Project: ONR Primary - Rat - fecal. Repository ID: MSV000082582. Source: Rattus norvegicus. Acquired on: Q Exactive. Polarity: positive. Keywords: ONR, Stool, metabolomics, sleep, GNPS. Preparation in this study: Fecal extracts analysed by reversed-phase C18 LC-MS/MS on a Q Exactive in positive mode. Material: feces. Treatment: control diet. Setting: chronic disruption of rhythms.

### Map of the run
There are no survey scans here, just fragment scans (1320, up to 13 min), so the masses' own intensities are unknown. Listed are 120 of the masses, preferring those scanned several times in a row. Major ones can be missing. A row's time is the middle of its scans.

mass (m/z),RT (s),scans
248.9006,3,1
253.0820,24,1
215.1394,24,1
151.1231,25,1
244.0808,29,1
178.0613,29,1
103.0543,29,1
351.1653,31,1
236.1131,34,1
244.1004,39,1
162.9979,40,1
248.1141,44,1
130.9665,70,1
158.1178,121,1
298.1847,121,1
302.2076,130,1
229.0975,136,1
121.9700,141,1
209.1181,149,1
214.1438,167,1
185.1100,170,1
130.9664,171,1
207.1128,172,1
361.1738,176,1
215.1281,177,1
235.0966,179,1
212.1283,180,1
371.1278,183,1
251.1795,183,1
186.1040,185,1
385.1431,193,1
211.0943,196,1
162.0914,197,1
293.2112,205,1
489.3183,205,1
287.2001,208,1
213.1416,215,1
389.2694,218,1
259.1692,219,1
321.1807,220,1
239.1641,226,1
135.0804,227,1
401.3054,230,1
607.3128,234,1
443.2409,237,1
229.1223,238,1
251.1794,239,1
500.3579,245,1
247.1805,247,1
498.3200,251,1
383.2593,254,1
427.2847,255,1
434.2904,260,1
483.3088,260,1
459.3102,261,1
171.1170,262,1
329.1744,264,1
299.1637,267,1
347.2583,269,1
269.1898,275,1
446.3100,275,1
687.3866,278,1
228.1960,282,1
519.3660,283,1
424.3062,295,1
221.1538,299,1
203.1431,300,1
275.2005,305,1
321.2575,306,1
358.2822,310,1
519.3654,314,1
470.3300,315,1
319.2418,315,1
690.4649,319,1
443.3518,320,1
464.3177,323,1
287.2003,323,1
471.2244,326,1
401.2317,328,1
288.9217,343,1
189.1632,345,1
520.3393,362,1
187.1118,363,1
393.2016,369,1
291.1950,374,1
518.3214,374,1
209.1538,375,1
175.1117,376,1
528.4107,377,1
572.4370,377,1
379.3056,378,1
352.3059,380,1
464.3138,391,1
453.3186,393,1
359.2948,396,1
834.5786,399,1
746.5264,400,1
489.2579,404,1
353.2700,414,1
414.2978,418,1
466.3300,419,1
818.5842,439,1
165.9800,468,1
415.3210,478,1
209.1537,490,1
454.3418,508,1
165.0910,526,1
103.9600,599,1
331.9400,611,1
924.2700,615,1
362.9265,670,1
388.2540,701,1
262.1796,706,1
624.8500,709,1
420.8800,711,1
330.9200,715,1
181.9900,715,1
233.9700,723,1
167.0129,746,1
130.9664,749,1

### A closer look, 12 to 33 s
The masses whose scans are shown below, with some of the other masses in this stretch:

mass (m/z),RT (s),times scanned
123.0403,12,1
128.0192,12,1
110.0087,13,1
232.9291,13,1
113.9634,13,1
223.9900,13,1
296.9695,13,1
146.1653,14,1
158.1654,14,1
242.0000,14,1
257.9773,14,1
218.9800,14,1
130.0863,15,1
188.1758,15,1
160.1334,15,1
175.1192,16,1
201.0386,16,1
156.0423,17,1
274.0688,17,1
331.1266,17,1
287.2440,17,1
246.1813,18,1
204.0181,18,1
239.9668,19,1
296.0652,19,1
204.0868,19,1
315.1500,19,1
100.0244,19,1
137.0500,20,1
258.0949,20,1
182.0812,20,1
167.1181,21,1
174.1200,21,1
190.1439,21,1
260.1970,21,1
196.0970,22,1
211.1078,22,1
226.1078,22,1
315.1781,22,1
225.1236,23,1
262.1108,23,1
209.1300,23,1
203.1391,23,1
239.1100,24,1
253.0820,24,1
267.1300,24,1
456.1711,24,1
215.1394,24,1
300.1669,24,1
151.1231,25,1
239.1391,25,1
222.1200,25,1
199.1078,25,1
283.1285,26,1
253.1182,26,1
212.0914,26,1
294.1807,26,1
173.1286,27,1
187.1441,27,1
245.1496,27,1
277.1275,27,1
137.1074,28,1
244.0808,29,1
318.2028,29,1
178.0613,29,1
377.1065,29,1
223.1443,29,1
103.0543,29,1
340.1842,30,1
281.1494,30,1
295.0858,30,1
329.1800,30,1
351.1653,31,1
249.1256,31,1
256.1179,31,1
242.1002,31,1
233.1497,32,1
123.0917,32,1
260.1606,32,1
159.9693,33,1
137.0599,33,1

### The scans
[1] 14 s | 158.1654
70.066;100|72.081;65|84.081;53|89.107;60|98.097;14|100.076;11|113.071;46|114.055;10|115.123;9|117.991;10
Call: Likely formula C8H19N3 ([M+H]+, ion C8H20N3+). Estimated probability 0.91.
Chance of each structure for C8H19N3 [M+H]+:
- NCC=CCNCCCCN (in silico), p=12%
- CNCCCNCC=CCN (in silico), p=3%
- something else, p=85%
Peak assignments:
- m/z 70.066 C4H8N+ loss of C4H12N2
- m/z 72.081 C4H10N+ loss of C4H10N2
- m/z 84.081 C5H10N+ loss of C3H10N2
- m/z 89.107 C4H13N2+ loss of C4H7N
- m/z 98.097 C6H12N+ loss of C2H8N2
- m/z 115.123 C6H15N2+ loss of C2H5N

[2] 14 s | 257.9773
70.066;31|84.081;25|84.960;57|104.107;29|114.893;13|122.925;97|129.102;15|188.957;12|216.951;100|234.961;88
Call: Reads as inorganic or metal-containing ion. Estimated probability 0.80.

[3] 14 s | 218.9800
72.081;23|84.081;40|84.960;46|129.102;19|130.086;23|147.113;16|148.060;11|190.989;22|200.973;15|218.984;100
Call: Reads as inorganic or metal-containing ion. A better scan would help confirm this. Estimated probability 0.78.

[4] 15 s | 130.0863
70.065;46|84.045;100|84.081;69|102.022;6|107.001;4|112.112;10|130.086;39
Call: [M+H]+ of C6H11NO2; best candidate, uncertain: Pipecolic acid, O=C(O)C1CCCCN1. Estimated probability 0.67.
Chance of each structure for C6H11NO2 [M+H]+:
- Pipecolic acid, O=C(O)C1CCCCN1, p=67%
- something else, p=33%
Peak assignments:
- m/z 70.065 C4H8N+ loss of C2H4O2
- m/z 84.045 C4H6NO+ loss of C2H6O
- m/z 84.081 C5H10N+ loss of CH2O2
- m/z 130.086 C6H12NO2+ precursor

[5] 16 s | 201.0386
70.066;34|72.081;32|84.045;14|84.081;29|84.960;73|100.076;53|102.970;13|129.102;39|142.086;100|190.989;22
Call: Unknown.

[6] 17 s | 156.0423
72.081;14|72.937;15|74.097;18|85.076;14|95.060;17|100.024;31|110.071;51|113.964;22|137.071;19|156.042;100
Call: Reads as inorganic or metal-containing ion. A better scan would help confirm this. Estimated probability 0.78.

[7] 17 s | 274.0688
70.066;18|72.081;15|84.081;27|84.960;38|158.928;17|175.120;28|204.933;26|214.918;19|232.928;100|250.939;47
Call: Low-mass fragments fit 84.081 C5H10N+, 72.081 C4H10N+, 70.066 C4H8N+. Commonly read as 84.081 (lysine or pipecolate immonium), 70.066 (proline immonium), though other structures fit.

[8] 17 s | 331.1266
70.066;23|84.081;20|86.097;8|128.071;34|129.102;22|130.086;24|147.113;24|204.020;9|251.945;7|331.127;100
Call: Low-mass fragments fit 147.113 C6H15N2O2+, 130.086 C6H12NO2+, 129.102 C6H13N2O+, 128.071 C6H10NO2+, 86.097 C5H12N+, 84.081 C5H10N+, 70.066 C4H8N+. Commonly read as 86.097 (leucine or isoleucine immonium), 84.081 (lysine or pipecolate immonium), 70.066 (proline immonium), though other structures fit.

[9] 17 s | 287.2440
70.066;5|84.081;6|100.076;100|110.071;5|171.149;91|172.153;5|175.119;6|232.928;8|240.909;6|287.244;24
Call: [M+H]+ of C14H30N4O2, probably N1,N12-Diacetylspermine, CC(=O)NCCCNCCCCNCCCNC(C)=O. Estimated probability 0.72.
Chance of each structure for C14H30N4O2 [M+H]+:
- N1,N12-Diacetylspermine, CC(=O)NCCCNCCCCNCCCNC(C)=O, p=72%
- something else, p=28%
Peak assignments:
- m/z 70.066 C4H8N+
- m/z 84.081 C5H10N+
- m/z 100.076 C5H10NO+ (piece *CCCNC(C)=O)
- m/z 110.071 C5H8N3+
- m/z 171.149 C9H19N2O+ (piece *CCCCNCCCNC(C)=O)
- m/z 175.119 C6H15N4O2+
- m/z 287.244 C14H31N4O2+ precursor

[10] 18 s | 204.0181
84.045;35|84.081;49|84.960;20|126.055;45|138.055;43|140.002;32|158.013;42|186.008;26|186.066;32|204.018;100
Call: Precursor loses H2O to 186.008, CH2O2 to 158.013, CH2O2 + H2O to 140.002. Low-mass fragments fit 126.055 C6H8NO2+, 84.045 C4H6NO+. Commonly read as 84.045 (glutamate or glutamine fragment), though other structures fit.

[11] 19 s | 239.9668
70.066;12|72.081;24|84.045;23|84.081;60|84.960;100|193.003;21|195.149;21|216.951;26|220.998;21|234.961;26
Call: Likely calcium adduct ion: CaC10H4N2OS+. Estimated probability 0.52.

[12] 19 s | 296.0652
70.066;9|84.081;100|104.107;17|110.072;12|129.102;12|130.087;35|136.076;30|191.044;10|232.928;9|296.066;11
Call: [M+K]+ of C8H20NO6P, probably Glycero-3-phosphocholine, C[N+](C)(C)CCOP(=O)([O-])OCC(O)CO. Estimated probability 0.71.
Chance of each structure for C8H20NO6P [M+K]+:
- Glycero-3-phosphocholine, C[N+](C)(C)CCOP(=O)([O-])OCC(O)CO, p=71%
- something else, p=29%
Peak assignments:
- m/z 70.066 C4H8N+
- m/z 84.081 C5H10N+
- m/z 104.107 C5H14NO+ choline
- m/z 130.087 C6H12NO2+
- m/z 136.076 C8H10NO+
- m/z 296.066 C8H20KNO6P+ precursor

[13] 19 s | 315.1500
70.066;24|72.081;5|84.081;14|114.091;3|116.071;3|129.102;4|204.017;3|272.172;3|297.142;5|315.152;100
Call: Low-mass fragments fit 129.102 C6H13N2O+, 116.071 C5H10NO2+, 84.081 C5H10N+, 72.081 C4H10N+, 70.066 C4H8N+. Commonly read as 84.081 (lysine or pipecolate immonium), 70.066 (proline immonium), though other structures fit.

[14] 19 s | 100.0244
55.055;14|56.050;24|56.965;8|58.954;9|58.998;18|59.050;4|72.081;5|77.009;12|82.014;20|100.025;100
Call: Likely magnesium adduct ion: MgC2H6NO2+. Estimated probability 0.58.

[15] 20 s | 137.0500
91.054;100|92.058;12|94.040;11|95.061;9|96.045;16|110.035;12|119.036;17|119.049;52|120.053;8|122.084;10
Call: Unassigned.

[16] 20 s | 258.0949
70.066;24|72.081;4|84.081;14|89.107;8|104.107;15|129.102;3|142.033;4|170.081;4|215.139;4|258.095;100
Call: Ion formula C9H17NNaO6+; adduct and structure open. This ion alone may not settle the call. Estimated probability 0.91.
Peak assignments:
- m/z 70.066 C4H8N+
- m/z 72.081 C4H10N+
- m/z 84.081 C5H10N+
- m/z 104.107 C5H14NO+
- m/z 170.081 C8H12NO3+
- m/z 258.095 C9H17NNaO6+ precursor

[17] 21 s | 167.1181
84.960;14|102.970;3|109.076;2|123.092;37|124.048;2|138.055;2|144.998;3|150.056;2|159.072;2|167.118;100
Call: Ion formula C9H15N2O+; adduct and structure open. A better scan would help confirm this. Estimated probability 0.97.
Peak assignments:
- m/z 109.076 C6H9N2+ loss of C3H6O
- m/z 123.092 C7H11N2+ loss of C2H4O
- m/z 167.118 C9H15N2O+ precursor

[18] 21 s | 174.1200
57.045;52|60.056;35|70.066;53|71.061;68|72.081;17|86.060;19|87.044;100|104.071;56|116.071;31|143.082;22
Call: Not annotated.

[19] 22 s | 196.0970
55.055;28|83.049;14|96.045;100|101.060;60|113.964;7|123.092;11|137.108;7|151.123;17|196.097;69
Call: Likely formula C10H13NO3 ([M+H]+, ion C10H14NO3+). Estimated probability 0.75.
Chance of each structure for C10H13NO3 [M+H]+:
- 5-(4-oxo-1-pyridinyl)pentanoic acid, O=C(O)CCCCn1ccc(=O)cc1, p=10%
- something else, p=90%
Peak assignments:
- m/z 55.055 C4H7+
- m/z 83.049 C5H7O+
- m/z 96.045 C5H6NO+
- m/z 101.060 C5H9O2+ loss of C5H5NO
- m/z 196.097 C10H14NO3+ precursor

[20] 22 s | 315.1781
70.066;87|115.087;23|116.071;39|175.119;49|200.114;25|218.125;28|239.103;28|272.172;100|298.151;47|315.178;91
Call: Likely formula C12H22N6O4 ([M+H]+, ion C12H23N6O4+). Estimated probability 0.99.
Peak assignments:
- m/z 70.066 C4H8N+
- m/z 115.087 C5H11N2O+
- m/z 116.071 C5H10NO2+
- m/z 175.119 C6H15N4O2+
- m/z 200.114 C7H14N5O2+
- m/z 218.125 C7H16N5O3+ loss of C5H7NO
- m/z 272.172 C11H22N5O3+ loss of HNCO
- m/z 298.151 C12H20N5O4+ loss of NH3
- m/z 315.178 C12H23N6O4+ precursor

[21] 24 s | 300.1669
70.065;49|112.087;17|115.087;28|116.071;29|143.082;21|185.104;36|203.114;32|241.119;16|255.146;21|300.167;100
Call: Likely formula C12H21N5O4 ([M+H]+, ion C12H22N5O4+). Estimated probability 0.96.
Chance of each structure for C12H21N5O4 [M+H]+:
- N=C(N)NCCCC(NC=O)C(=O)N1CCCC1C(=O)O (in silico), p=15%
- something else, p=85%
Peak assignments:
- m/z 70.065 C4H8N+
- m/z 112.087 C5H10N3+
- m/z 115.087 C5H11N2O+
- m/z 116.071 C5H10NO2+
- m/z 143.082 C6H11N2O2+
- m/z 185.104 C7H13N4O2+
- m/z 203.114 C7H15N4O3+ loss of C5H7NO
- m/z 241.119 C11H17N2O4+ loss of CH5N3
- m/z 255.146 C11H19N4O3+ loss of CH3NO
- m/z 300.167 C12H22N5O4+ precursor

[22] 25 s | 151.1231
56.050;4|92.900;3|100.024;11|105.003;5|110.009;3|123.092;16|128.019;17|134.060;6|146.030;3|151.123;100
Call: Ion formula C9H15N2+; adduct and structure open. A better scan would help confirm this.

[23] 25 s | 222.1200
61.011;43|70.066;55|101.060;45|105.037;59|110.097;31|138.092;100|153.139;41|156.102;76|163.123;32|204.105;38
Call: Low-mass fragments fit 163.123 C10H15N2+, 156.102 C8H14NO2+, 153.139 C9H17N2+, 138.092 C8H12NO+, 110.097 C7H12N+, 101.060 C5H9O2+, 70.066 C4H8N+. Commonly read as 70.066 (proline immonium), though other structures fit.

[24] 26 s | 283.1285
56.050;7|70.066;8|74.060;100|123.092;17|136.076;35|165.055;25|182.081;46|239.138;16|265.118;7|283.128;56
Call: [M+H]+ of C13H18N2O5; probably Thr-Tyr, CC(O)C(N)C(=O)NC(Cc1ccc(O)cc1)C(=O)O or a near isomer. Estimated probability 0.73.
Peak assignments:
- m/z 56.050 C3H6N+
- m/z 70.066 C4H8N+
- m/z 74.060 C3H8NO+
- m/z 123.092 C7H11N2+
- m/z 136.076 C8H10NO+
- m/z 165.055 C9H9O3+
- m/z 182.081 C9H12NO3+
- m/z 265.118 C13H17N2O4+ loss of H2O
- m/z 283.128 C13H19N2O5+ precursor

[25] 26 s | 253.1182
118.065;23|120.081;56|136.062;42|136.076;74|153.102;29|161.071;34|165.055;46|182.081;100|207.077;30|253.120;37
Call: Likely formula C12H16N2O4 ([M+H]+, ion C12H17N2O4+). Estimated probability 0.88.
Peak assignments:
- m/z 118.065 C8H8N+
- m/z 120.081 C8H10N+
- m/z 136.076 C8H10NO+
- m/z 153.102 C8H13N2O+
- m/z 161.071 C9H9N2O+ loss of C3H8O3
- m/z 165.055 C9H9O3+ loss of C3H8N2O
- m/z 182.081 C9H12NO3+ loss of C3H5NO
- m/z 207.077 C10H11N2O3+ loss of C2H6O
- m/z 253.120 C12H17N2O4+ precursor

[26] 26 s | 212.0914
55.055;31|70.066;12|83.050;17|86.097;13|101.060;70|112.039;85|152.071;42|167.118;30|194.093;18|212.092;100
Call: Likely formula C10H13NO4 ([M+H]+, ion C10H14NO4+). Estimated probability 0.81.
Peak assignments:
- m/z 55.055 C4H7+
- m/z 70.066 C4H8N+
- m/z 83.050 C5H7O+
- m/z 101.060 C5H9O2+
- m/z 112.039 C5H6NO2+
- m/z 152.071 C8H10NO2+ loss of C2H4O2
- m/z 212.092 C10H14NO4+ precursor

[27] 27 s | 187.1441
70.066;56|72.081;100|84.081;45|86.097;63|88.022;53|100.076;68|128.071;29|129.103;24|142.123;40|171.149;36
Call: Ion formula C9H19N2O2+; adduct and structure open. Estimated probability 0.90.
Peak assignments:
- m/z 70.066 C4H8N+
- m/z 72.081 C4H10N+
- m/z 84.081 C5H10N+
- m/z 86.097 C5H12N+
- m/z 100.076 C5H10NO+ loss of C4H9NO
- m/z 128.071 C6H10NO2+ loss of C3H9N
- m/z 129.103 C6H13N2O+ loss of C3H6O
- m/z 142.123 C8H16NO+ loss of CH3NO

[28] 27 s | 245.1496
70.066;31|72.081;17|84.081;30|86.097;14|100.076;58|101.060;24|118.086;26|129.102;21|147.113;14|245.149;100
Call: Ion formula probably C11H21N2O4+. This ion alone may not settle the call. Estimated probability 0.90.
Peak assignments:
- m/z 70.066 C4H8N+
- m/z 72.081 C4H10N+
- m/z 84.081 C5H10N+
- m/z 86.097 C5H12N+
- m/z 100.076 C5H10NO+
- m/z 101.060 C5H9O2+
- m/z 118.086 C5H12NO2+
- m/z 129.102 C6H13N2O+
- m/z 147.113 C6H15N2O2+ loss of C5H6O2
- m/z 245.149 C11H21N2O4+ precursor

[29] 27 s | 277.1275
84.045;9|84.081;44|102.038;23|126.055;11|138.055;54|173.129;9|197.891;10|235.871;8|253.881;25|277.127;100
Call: Likely formula C11H18N4O3 ([M+Na]+, ion C11H18N4NaO3+). This ion alone may not settle the call. Estimated probability 0.87.
Peak assignments:
- m/z 84.045 C4H6NO+
- m/z 84.081 C5H10N+
- m/z 126.055 C6H8NO2+
- m/z 138.055 C7H8NO2+
- m/z 173.129 C8H17N2O2+
- m/z 277.127 C11H18N4NaO3+ precursor

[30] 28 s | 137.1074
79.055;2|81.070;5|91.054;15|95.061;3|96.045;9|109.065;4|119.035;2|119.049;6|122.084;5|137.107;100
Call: Likely formula C8H12N2 ([M+H]+, ion C8H13N2+). Estimated probability 0.79.
Chance of each structure for C8H12N2 [M+H]+:
- 2-Isopropyl-5-methylpyrazine, Cc1cnc(C(C)C)cn1, p=6%
- 2,6-Diethylpyrazine, CCc1cncc(CC)n1, p=3%
- 2,5-diethylpyrazine, CCc1cnc(CC)cn1, p=3%
- something else, p=88%
Peak assignments:
- m/z 79.055 C6H7+ loss of C2H6N2
- m/z 81.070 C6H9+ loss of C2H4N2
- m/z 91.054 C7H7+ loss of CH6N2
- m/z 95.061 C5H7N2+ loss of C3H6
- m/z 122.084 C7H10N2+•
- m/z 137.107 C8H13N2+ precursor

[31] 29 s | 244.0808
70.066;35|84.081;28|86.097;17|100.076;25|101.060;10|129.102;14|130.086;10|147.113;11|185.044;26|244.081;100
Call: Low-mass fragments fit 130.086 C6H12NO2+, 101.060 C5H9O2+, 100.076 C5H10NO+, 86.097 C5H12N+, 84.081 C5H10N+, 70.066 C4H8N+. Commonly read as 86.097 (leucine or isoleucine immonium), 84.081 (lysine or pipecolate immonium), 70.066 (proline immonium), though other structures fit.

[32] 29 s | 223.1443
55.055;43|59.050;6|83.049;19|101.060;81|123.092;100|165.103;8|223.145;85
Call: Ion formula probably C12H19N2O2+. Estimated probability 0.84.
Peak assignments:
- m/z 55.055 C4H7+
- m/z 59.050 C3H7O+
- m/z 83.049 C5H7O+
- m/z 101.060 C5H9O2+
- m/z 123.092 C7H11N2+
- m/z 165.103 C9H13N2O+ loss of C3H6O
- m/z 223.145 C12H19N2O2+ precursor

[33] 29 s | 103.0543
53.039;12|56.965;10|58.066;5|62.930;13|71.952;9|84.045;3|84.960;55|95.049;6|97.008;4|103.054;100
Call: Ion formula C8H7+; adduct and structure open. A better scan would help confirm this.

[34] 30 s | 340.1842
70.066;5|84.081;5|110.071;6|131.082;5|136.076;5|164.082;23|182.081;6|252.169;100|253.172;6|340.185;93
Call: Likely formula C14H27N3O5 ([M+Na]+, ion C14H27N3NaO5+). This ion alone may not settle the call. Estimated probability 0.85.
Peak assignments:
- m/z 70.066 C4H8N+
- m/z 84.081 C5H10N+
- m/z 110.071 C5H8N3+
- m/z 131.082 C5H11N2O2+
- m/z 136.076 C8H10NO+
- m/z 164.082 C8H10N3O+
- m/z 182.081 C9H12NO3+
- m/z 252.169 C11H23N3NaO2+ loss of C3H4O3
- m/z 340.185 C14H27N3NaO5+ precursor

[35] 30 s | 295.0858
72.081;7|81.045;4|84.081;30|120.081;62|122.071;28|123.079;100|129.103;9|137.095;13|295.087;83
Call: Likely formula C12H14N4O3S ([M+H]+, ion C12H15N4O3S+). Estimated probability 0.72.
Chance of each structure for C12H14N4O3S [M+H]+:
- Cc1ncc(Cn2c(C)c(CC(=O)O)sc2=O)c(N)n1 (in silico), p=13%
- something else, p=87%
Peak assignments:
- m/z 72.081 C4H10N+
- m/z 81.045 C4H5N2+
- m/z 84.081 C5H10N+
- m/z 120.081 C8H10N+
- m/z 122.071 C6H8N3+
- m/z 123.079 C6H9N3+•
- m/z 137.095 C9H13O+
- m/z 295.087 C12H15N4O3S+ precursor

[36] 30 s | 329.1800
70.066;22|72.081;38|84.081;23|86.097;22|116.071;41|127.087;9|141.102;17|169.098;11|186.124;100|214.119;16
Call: Tentatively Asn-Val-Pro, CC(C)C(NC(=O)C(N)CC(N)=O)C(=O)N1CCCC1C(=O)O or a related isomer (C14H24N4O5, [M+H]+). Estimated probability 0.59.
Peak assignments:
- m/z 70.066 C4H8N+
- m/z 72.081 C4H10N+
- m/z 84.081 C5H10N+
- m/z 86.097 C5H12N+
- m/z 116.071 C5H10NO2+
- m/z 127.087 C6H11N2O+
- m/z 141.102 C7H13N2O+
- m/z 169.098 C8H13N2O2+
- m/z 186.124 C8H16N3O2+
- m/z 214.119 C9H16N3O3+

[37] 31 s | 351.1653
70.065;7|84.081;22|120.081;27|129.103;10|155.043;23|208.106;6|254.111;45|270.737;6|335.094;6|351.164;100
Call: Tentatively Asn-Val-Pro, CC(C)C(NC(=O)C(N)CC(N)=O)C(=O)N1CCCC1C(=O)O or a related isomer (C14H24N4O5, [M+Na]+). Estimated probability 0.58.
Peak assignments:
- m/z 70.065 C4H8N+
- m/z 84.081 C5H10N+
- m/z 120.081 C8H10N+
- m/z 129.103 C6H13N2O+
- m/z 155.043 C4H8N2NaO3+
- m/z 208.106 C8H15N3NaO2+
- m/z 254.111 C9H17N3NaO4+ loss of C5H7NO
- m/z 351.164 C14H24N4NaO5+ precursor

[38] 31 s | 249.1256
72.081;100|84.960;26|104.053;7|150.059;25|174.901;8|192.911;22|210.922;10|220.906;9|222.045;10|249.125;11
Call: Tentatively CSCCC(NC(=O)C(N)C(C)C)C(=O)O or a related isomer (C10H20N2O3S, [M+H]+). Estimated probability 0.67.
Chance of each structure for C10H20N2O3S [M+H]+:
- CSCCC(NC(=O)C(N)C(C)C)C(=O)O, p=49%
- something else, p=51%
Peak assignments:
- m/z 72.081 C4H10N+
- m/z 104.053 C4H10NS+
- m/z 150.059 C5H12NO2S+ loss of C5H9NO
- m/z 249.125 C10H21N2O3S+ precursor

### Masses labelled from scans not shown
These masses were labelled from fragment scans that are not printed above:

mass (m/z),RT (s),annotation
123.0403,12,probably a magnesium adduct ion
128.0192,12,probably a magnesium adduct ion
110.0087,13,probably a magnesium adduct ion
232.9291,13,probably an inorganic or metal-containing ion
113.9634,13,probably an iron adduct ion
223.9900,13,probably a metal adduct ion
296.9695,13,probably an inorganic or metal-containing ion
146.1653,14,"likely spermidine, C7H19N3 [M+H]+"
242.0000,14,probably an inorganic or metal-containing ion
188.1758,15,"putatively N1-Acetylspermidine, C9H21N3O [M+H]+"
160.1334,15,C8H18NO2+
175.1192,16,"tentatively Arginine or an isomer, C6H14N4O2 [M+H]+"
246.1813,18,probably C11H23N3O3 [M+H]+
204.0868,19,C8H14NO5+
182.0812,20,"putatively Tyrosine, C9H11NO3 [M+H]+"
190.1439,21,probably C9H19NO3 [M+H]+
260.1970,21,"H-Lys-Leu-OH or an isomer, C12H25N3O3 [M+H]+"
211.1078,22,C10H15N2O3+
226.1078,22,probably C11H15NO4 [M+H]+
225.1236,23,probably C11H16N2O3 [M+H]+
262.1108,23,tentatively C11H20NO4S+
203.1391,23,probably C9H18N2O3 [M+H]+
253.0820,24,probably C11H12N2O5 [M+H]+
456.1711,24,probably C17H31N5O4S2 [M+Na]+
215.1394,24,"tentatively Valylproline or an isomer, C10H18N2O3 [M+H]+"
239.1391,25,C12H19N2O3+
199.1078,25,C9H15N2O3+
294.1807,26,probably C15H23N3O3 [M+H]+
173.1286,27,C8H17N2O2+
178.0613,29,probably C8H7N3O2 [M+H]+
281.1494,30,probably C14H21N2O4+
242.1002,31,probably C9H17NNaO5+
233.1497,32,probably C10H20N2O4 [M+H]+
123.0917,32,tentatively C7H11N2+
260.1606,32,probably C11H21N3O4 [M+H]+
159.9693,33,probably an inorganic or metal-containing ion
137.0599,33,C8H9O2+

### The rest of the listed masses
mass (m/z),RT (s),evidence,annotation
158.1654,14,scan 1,probably C8H19N3 [M+H]+
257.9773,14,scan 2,probably an inorganic or metal-containing ion
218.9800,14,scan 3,probably an inorganic or metal-containing ion
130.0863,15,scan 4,"tentatively Pipecolic acid, C6H11NO2 [M+H]+"
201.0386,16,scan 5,unknown
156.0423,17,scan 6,probably an inorganic or metal-containing ion
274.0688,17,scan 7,unknown
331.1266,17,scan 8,unknown
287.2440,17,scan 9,"likely N1,N12-Diacetylspermine, C14H30N4O2 [M+H]+"
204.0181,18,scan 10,unknown
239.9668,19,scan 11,probably a calcium adduct ion
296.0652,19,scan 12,"likely Glycero-3-phosphocholine, C8H20NO6P [M+K]+"
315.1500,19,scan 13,unknown
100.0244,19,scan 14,probably a magnesium adduct ion
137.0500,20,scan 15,unknown
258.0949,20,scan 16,probably C9H17NNaO6+
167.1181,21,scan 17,probably C9H15N2O+
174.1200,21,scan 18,unknown
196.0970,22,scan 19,probably C10H13NO3 [M+H]+
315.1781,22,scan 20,probably C12H22N6O4 [M+H]+
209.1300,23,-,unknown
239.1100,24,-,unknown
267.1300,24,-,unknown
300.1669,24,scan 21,probably C12H21N5O4 [M+H]+
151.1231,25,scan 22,probably C9H15N2+
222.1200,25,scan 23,unknown
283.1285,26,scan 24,"likely Thr-Tyr or an isomer, C13H18N2O5 [M+H]+"
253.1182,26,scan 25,probably C12H16N2O4 [M+H]+
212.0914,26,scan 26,probably C10H13NO4 [M+H]+
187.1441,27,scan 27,C9H19N2O2+
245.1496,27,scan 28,tentatively C11H21N2O4+
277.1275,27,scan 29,probably C11H18N4O3 [M+Na]+
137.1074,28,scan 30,probably C8H12N2 [M+H]+
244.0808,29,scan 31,unknown
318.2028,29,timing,probably [M+H]+ of the molecule that gives 340.1842 (C14H27N3O5)
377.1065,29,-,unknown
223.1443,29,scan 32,tentatively C12H19N2O2+
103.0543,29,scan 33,probably C8H7+
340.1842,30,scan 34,probably C14H27N3O5 [M+Na]+
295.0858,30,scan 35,probably C12H14N4O3S [M+H]+
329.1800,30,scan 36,"tentatively Asn-Val-Pro or an isomer, C14H24N4O5 [M+H]+"
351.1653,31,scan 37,"tentatively Asn-Val-Pro or an isomer, C14H24N4O5 [M+Na]+"
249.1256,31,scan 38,"tentatively CSCCC(NC(=O)C(N)C(C)C)C(=O)O or an isomer, C10H20N2O3S [M+H]+"
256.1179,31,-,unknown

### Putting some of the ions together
- At 30 s, 2 masses probably come from one molecule, C14H27N3O5: 340.1842 [M+Na]+ and 318.2028 [M+H]+.